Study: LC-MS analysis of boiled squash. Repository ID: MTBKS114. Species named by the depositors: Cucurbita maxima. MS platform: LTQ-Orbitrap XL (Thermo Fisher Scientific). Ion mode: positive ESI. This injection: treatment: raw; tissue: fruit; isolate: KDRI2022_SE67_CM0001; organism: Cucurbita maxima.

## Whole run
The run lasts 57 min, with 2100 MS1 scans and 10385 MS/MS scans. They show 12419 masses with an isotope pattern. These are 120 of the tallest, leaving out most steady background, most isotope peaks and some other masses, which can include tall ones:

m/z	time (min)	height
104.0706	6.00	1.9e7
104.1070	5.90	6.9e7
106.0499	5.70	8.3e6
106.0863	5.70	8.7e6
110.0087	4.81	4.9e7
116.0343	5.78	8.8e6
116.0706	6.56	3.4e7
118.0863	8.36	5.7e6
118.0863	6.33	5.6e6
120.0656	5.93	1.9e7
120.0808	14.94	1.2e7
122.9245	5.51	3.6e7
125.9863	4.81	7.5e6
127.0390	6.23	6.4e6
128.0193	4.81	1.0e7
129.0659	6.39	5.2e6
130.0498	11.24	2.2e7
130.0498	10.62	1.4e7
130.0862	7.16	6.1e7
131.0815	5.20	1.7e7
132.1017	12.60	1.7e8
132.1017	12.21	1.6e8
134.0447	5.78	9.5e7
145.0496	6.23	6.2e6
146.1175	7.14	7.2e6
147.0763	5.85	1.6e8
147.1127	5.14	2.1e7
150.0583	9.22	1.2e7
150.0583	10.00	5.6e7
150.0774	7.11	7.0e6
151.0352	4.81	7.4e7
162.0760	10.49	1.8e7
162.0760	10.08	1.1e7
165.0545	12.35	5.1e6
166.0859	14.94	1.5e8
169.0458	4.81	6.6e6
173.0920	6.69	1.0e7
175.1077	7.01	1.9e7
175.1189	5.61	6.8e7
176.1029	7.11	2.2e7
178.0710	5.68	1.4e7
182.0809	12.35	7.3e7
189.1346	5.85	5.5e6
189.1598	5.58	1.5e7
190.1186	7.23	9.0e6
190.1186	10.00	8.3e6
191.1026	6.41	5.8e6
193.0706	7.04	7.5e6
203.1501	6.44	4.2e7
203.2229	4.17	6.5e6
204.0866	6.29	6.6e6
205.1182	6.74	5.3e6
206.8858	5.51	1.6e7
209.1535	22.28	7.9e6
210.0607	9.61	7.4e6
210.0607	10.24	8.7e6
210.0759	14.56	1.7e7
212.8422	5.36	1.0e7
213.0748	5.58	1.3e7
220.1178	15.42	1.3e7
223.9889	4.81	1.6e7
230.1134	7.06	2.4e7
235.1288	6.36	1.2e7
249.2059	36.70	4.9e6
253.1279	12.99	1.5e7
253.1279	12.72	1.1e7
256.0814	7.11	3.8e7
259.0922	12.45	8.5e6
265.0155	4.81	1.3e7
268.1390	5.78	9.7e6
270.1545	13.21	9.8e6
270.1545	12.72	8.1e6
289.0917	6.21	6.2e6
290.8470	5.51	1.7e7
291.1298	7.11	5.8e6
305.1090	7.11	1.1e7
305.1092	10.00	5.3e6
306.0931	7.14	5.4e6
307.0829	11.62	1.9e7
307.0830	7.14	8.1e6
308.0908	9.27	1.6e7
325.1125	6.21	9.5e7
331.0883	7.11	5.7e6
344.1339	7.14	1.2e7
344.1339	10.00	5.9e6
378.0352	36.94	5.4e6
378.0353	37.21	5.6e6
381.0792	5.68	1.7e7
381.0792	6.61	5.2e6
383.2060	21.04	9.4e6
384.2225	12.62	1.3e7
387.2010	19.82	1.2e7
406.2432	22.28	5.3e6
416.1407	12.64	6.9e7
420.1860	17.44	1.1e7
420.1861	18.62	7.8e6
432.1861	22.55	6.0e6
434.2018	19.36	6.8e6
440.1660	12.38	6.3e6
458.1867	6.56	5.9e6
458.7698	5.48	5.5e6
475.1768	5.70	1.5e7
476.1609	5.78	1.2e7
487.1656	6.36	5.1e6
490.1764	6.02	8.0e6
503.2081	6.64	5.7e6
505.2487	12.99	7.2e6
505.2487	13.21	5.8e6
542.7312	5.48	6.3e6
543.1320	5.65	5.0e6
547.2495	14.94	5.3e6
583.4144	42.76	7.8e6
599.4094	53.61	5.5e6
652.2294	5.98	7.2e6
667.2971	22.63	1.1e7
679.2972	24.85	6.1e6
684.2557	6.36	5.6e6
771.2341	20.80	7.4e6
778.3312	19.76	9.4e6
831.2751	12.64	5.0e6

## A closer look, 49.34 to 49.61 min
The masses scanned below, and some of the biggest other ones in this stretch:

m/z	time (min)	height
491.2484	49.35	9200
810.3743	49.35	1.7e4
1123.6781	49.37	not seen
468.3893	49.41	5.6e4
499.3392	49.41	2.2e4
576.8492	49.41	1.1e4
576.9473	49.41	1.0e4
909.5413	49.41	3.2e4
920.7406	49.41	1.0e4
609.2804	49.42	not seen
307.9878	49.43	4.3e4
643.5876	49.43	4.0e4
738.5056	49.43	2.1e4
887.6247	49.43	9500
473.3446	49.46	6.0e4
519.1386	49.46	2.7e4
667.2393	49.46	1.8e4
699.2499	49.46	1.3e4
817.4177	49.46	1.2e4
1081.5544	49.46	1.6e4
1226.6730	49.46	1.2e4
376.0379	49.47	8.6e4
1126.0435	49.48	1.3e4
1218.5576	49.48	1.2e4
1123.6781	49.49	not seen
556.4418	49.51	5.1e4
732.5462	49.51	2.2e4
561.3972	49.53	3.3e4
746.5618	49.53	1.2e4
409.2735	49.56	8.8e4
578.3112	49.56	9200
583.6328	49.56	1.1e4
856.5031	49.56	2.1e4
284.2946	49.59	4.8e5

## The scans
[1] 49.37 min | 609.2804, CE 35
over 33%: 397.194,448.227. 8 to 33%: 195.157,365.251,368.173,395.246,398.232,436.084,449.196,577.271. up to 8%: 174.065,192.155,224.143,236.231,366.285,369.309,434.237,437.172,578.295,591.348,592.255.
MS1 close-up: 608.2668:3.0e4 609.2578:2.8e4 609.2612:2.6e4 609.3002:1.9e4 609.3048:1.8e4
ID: [M+H]+ of C33H40N2O9; best candidate, uncertain: Reserpine, COC(=O)C1C2CC3c4[nH]c5cc(OC)ccc5c4CCN3CC2CC(OC(=O)c2cc(OC)c(OC)c(OC)c2)C1OC. A better scan would help confirm this. Estimated probability 0.51.
Structure candidates for C33H40N2O9 [M+H]+, most likely first:
  Reserpine, COC(=O)C1C2CC3c4[nH]c5cc(OC)ccc5c4CCN3CC2CC(OC(=O)c2cc(OC)c(OC)c(OC)c2)C1OC, p=0.51
  Methoserpidine, COC(=O)C1C2CC3c4[nH]c5ccc(OC)cc5c4CCN3CC2CC(OC(=O)c2cc(OC)c(OC)c(OC)c2)C1OC, p=0.12
  none of these, p=0.37

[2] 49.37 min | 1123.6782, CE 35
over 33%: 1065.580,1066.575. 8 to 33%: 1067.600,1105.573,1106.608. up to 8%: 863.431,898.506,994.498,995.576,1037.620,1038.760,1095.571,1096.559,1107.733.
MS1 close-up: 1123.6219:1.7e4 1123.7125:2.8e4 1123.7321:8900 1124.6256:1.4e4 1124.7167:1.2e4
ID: Ion formula probably C60H92N8NaO11+. A better scan would help confirm this. Much of the strong signal is not assigned to this ion.

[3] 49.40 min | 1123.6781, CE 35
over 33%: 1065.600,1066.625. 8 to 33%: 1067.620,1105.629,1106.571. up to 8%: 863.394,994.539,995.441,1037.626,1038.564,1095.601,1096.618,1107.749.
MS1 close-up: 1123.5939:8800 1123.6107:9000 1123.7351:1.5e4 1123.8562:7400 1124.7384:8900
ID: [M+Na]+ of C60H92N8O11; a weak lead is Aureobasidin A, CCC(C)C1NC(=O)C2CCCN2C(=O)C(Cc2ccccc2)N(C)C(=O)C(Cc2ccccc2)NC(=O)C(C(C)C)N(C)C(=O)C(C(C)CC)OC(=O)C(C(C)(C)O)N(C)C(=O)C(CC(C)C)NC(=O)C(C(C)C)N(C)C1=O or something close to it. A better scan would help confirm this. Estimated probability 0.68.

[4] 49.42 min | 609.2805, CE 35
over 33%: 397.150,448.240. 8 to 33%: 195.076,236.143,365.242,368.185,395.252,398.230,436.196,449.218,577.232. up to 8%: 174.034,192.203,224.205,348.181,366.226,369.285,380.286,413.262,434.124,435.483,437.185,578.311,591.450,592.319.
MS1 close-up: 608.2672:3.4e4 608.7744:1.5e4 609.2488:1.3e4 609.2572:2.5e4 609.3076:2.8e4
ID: [M+H]+ of C33H40N2O9; best candidate, uncertain: Reserpine, COC(=O)C1C2CC3c4[nH]c5cc(OC)ccc5c4CCN3CC2CC(OC(=O)c2cc(OC)c(OC)c(OC)c2)C1OC. A better scan would help confirm this. Estimated probability 0.52.
Structure candidates for C33H40N2O9 [M+H]+, most likely first:
  Reserpine, COC(=O)C1C2CC3c4[nH]c5cc(OC)ccc5c4CCN3CC2CC(OC(=O)c2cc(OC)c(OC)c(OC)c2)C1OC, p=0.52
  Methoserpidine, COC(=O)C1C2CC3c4[nH]c5ccc(OC)cc5c4CCN3CC2CC(OC(=O)c2cc(OC)c(OC)c(OC)c2)C1OC, p=0.11
  none of these, p=0.37

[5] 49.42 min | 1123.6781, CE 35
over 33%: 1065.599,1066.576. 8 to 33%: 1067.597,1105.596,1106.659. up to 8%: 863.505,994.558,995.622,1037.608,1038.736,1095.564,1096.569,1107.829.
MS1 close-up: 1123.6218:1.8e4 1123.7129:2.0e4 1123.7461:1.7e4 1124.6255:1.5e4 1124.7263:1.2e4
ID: [M+Na]+ of C60H92N8O11; a weak lead is Aureobasidin A, CCC(C)C1NC(=O)C2CCCN2C(=O)C(Cc2ccccc2)N(C)C(=O)C(Cc2ccccc2)NC(=O)C(C(C)C)N(C)C(=O)C(C(C)CC)OC(=O)C(C(C)(C)O)N(C)C(=O)C(CC(C)C)NC(=O)C(C(C)C)N(C)C1=O or something close to it. A better scan would help confirm this. Estimated probability 0.67.
Structure candidates for C60H92N8O11 [M+Na]+, most likely first:
  Aureobasidin A, CCC(C)C1NC(=O)C2CCCN2C(=O)C(Cc2ccccc2)N(C)C(=O)C(Cc2ccccc2)NC(=O)C(C(C)C)N(C)C(=O)C(C(C)CC)OC(=O)C(C(C)(C)O)N(C)C(=O)C(CC(C)C)NC(=O)C(C(C)C)N(C)C1=O, p=0.14
  none of these, p=0.86

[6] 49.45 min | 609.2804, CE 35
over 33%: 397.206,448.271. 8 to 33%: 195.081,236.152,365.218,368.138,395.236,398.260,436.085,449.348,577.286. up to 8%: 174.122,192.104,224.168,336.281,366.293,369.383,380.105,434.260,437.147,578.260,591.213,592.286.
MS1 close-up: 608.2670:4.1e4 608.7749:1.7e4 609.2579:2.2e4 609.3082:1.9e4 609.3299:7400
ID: Assigned ions: 365.218 C17H33O8+, 195.081 C14H11O+. Ion formula probably C33H41N2O9+. Estimated probability 0.66.

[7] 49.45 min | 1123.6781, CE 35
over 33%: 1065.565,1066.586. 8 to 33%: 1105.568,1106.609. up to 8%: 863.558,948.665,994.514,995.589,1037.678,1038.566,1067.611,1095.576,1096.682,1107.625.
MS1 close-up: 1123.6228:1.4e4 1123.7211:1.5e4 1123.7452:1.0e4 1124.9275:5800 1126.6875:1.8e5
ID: Ion formula probably C60H92N8NaO11+. A better scan would help confirm this. Much of the strong signal is not assigned to this ion.

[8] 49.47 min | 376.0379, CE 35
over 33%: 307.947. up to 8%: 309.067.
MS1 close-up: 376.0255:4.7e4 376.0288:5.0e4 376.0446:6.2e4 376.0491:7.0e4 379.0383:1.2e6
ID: Ion formula probably C15H17Cl3N3O2+. A better scan would help confirm this. Much of the strong signal is not assigned to this ion.

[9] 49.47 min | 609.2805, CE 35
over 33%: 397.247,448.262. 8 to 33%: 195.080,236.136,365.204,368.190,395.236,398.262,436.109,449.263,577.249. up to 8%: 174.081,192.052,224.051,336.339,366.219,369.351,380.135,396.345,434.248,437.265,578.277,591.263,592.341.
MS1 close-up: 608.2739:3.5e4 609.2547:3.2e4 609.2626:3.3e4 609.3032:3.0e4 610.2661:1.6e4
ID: Likely Reserpine, COC(=O)C1C2CC3c4[nH]c5cc(OC)ccc5c4CCN3CC2CC(OC(=O)c2cc(OC)c(OC)c(OC)c2)C1OC or a close isomer (C33H40N2O9, [M+H]+). A better scan would help confirm this. Estimated probability 0.80.
Structure candidates for C33H40N2O9 [M+H]+, most likely first:
  Reserpine, COC(=O)C1C2CC3c4[nH]c5cc(OC)ccc5c4CCN3CC2CC(OC(=O)c2cc(OC)c(OC)c(OC)c2)C1OC, p=0.40
  Methoserpidine, COC(=O)C1C2CC3c4[nH]c5ccc(OC)cc5c4CCN3CC2CC(OC(=O)c2cc(OC)c(OC)c(OC)c2)C1OC, p=0.14
  none of these, p=0.46

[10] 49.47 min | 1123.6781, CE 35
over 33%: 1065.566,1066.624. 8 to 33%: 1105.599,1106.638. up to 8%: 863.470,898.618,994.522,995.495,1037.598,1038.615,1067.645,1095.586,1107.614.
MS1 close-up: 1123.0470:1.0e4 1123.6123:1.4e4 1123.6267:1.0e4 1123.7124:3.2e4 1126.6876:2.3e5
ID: Ion formula probably C60H92N8NaO11+. A better scan would help confirm this. Much of the strong signal is not assigned to this ion.

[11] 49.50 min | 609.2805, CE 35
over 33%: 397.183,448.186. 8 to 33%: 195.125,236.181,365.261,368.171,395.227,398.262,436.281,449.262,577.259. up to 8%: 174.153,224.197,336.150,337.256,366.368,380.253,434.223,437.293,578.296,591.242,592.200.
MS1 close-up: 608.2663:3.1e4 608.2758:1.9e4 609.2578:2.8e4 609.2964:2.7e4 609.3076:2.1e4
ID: [M+H]+ of C33H40N2O9; best candidate, uncertain: Reserpine, COC(=O)C1C2CC3c4[nH]c5cc(OC)ccc5c4CCN3CC2CC(OC(=O)c2cc(OC)c(OC)c(OC)c2)C1OC. A better scan would help confirm this. Estimated probability 0.58.
Structure candidates for C33H40N2O9 [M+H]+, most likely first:
  Reserpine, COC(=O)C1C2CC3c4[nH]c5cc(OC)ccc5c4CCN3CC2CC(OC(=O)c2cc(OC)c(OC)c(OC)c2)C1OC, p=0.58
  Methoserpidine, COC(=O)C1C2CC3c4[nH]c5ccc(OC)cc5c4CCN3CC2CC(OC(=O)c2cc(OC)c(OC)c(OC)c2)C1OC, p=0.16
  none of these, p=0.26

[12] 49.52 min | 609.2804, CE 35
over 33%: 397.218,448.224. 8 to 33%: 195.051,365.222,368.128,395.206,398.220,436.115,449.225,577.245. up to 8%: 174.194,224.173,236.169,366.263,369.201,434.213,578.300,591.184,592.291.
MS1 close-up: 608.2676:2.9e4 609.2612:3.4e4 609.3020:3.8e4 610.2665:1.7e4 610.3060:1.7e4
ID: Fragment formulas: 395.206 C21H31O7+, 365.222 C23H29N2O2+, 195.051 C6H11O7+. Ion formula probably C33H41N2O9+.

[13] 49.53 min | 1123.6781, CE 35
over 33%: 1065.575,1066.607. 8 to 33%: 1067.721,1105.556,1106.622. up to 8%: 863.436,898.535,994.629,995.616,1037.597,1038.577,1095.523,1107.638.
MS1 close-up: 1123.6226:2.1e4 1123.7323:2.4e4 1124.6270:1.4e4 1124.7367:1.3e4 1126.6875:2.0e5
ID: Ion formula probably C60H92N8NaO11+. A better scan would help confirm this. Much of the strong signal is not assigned to this ion.

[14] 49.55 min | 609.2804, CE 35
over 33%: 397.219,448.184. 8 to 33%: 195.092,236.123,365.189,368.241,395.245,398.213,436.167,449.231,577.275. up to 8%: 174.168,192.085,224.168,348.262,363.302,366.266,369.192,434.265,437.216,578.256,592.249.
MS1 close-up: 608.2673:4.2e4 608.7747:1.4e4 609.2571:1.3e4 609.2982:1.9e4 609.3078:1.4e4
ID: Assigned product ions: 368.241 C20H34NO5+, 195.092 C13H11N2+. [M+H]+ of C33H40N2O9; best candidate, uncertain: Reserpine, COC(=O)C1C2CC3c4[nH]c5cc(OC)ccc5c4CCN3CC2CC(OC(=O)c2cc(OC)c(OC)c(OC)c2)C1OC. Estimated probability 0.56.
Structure candidates for C33H40N2O9 [M+H]+, most likely first:
  Reserpine, COC(=O)C1C2CC3c4[nH]c5cc(OC)ccc5c4CCN3CC2CC(OC(=O)c2cc(OC)c(OC)c(OC)c2)C1OC, p=0.56
  Methoserpidine, COC(=O)C1C2CC3c4[nH]c5ccc(OC)cc5c4CCN3CC2CC(OC(=O)c2cc(OC)c(OC)c(OC)c2)C1OC, p=0.22
  COC(=O)C1=C(OC)C(OC(=O)c2cc(OC)c(OC)c(OC)c2)CC2CN3CCC4c5ccc(OC)cc5NC4C3CC12, p=0.04
  none of these, p=0.18

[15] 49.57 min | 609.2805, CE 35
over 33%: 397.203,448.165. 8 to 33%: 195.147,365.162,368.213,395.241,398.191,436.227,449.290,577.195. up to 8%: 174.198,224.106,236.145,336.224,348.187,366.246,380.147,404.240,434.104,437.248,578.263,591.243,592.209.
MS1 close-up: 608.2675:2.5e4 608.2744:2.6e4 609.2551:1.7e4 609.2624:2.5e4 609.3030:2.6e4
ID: [M+H]+ of C33H40N2O9; best candidate, uncertain: Reserpine, COC(=O)C1C2CC3c4[nH]c5cc(OC)ccc5c4CCN3CC2CC(OC(=O)c2cc(OC)c(OC)c(OC)c2)C1OC. A better scan would help confirm this. Estimated probability 0.52.
Structure candidates for C33H40N2O9 [M+H]+, most likely first:
  Reserpine, COC(=O)C1C2CC3c4[nH]c5cc(OC)ccc5c4CCN3CC2CC(OC(=O)c2cc(OC)c(OC)c(OC)c2)C1OC, p=0.52
  Methoserpidine, COC(=O)C1C2CC3c4[nH]c5ccc(OC)cc5c4CCN3CC2CC(OC(=O)c2cc(OC)c(OC)c(OC)c2)C1OC, p=0.18
  COC(=O)C1=C(OC)C(OC(=O)c2cc(OC)c(OC)c(OC)c2)CC2CN3CCC4c5ccc(OC)cc5NC4C3CC12, p=0.03
  none of these, p=0.27

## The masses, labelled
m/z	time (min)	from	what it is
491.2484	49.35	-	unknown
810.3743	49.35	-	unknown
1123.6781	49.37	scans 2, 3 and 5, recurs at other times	tentatively Aureobasidin A or an isomer, C60H92N8O11 [M+Na]+ (not in the survey scan, so doubtful) (perhaps background, or a peak's tail)
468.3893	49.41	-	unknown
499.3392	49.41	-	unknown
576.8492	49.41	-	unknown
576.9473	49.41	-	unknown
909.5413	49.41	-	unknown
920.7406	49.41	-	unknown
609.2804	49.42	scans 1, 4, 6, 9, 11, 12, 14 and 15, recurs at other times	likely Reserpine or an isomer, C33H40N2O9 [M+H]+, often an added standard (not in the survey scan, so doubtful) (perhaps background, or a peak's tail)
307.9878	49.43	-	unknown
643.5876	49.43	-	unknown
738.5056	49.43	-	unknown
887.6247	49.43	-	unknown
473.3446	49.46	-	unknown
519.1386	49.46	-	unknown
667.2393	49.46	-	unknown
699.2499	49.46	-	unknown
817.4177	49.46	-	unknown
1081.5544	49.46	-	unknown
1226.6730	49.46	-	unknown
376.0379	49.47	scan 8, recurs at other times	tentatively C15H17Cl3N3O2+ (the spectrum may be mixed) (perhaps background, or a peak's tail)
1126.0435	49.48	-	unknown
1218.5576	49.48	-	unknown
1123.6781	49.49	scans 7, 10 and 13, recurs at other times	tentatively C60H92N8NaO11+ (the spectrum may be mixed) (not in the survey scan, so doubtful) (perhaps background, or a peak's tail)
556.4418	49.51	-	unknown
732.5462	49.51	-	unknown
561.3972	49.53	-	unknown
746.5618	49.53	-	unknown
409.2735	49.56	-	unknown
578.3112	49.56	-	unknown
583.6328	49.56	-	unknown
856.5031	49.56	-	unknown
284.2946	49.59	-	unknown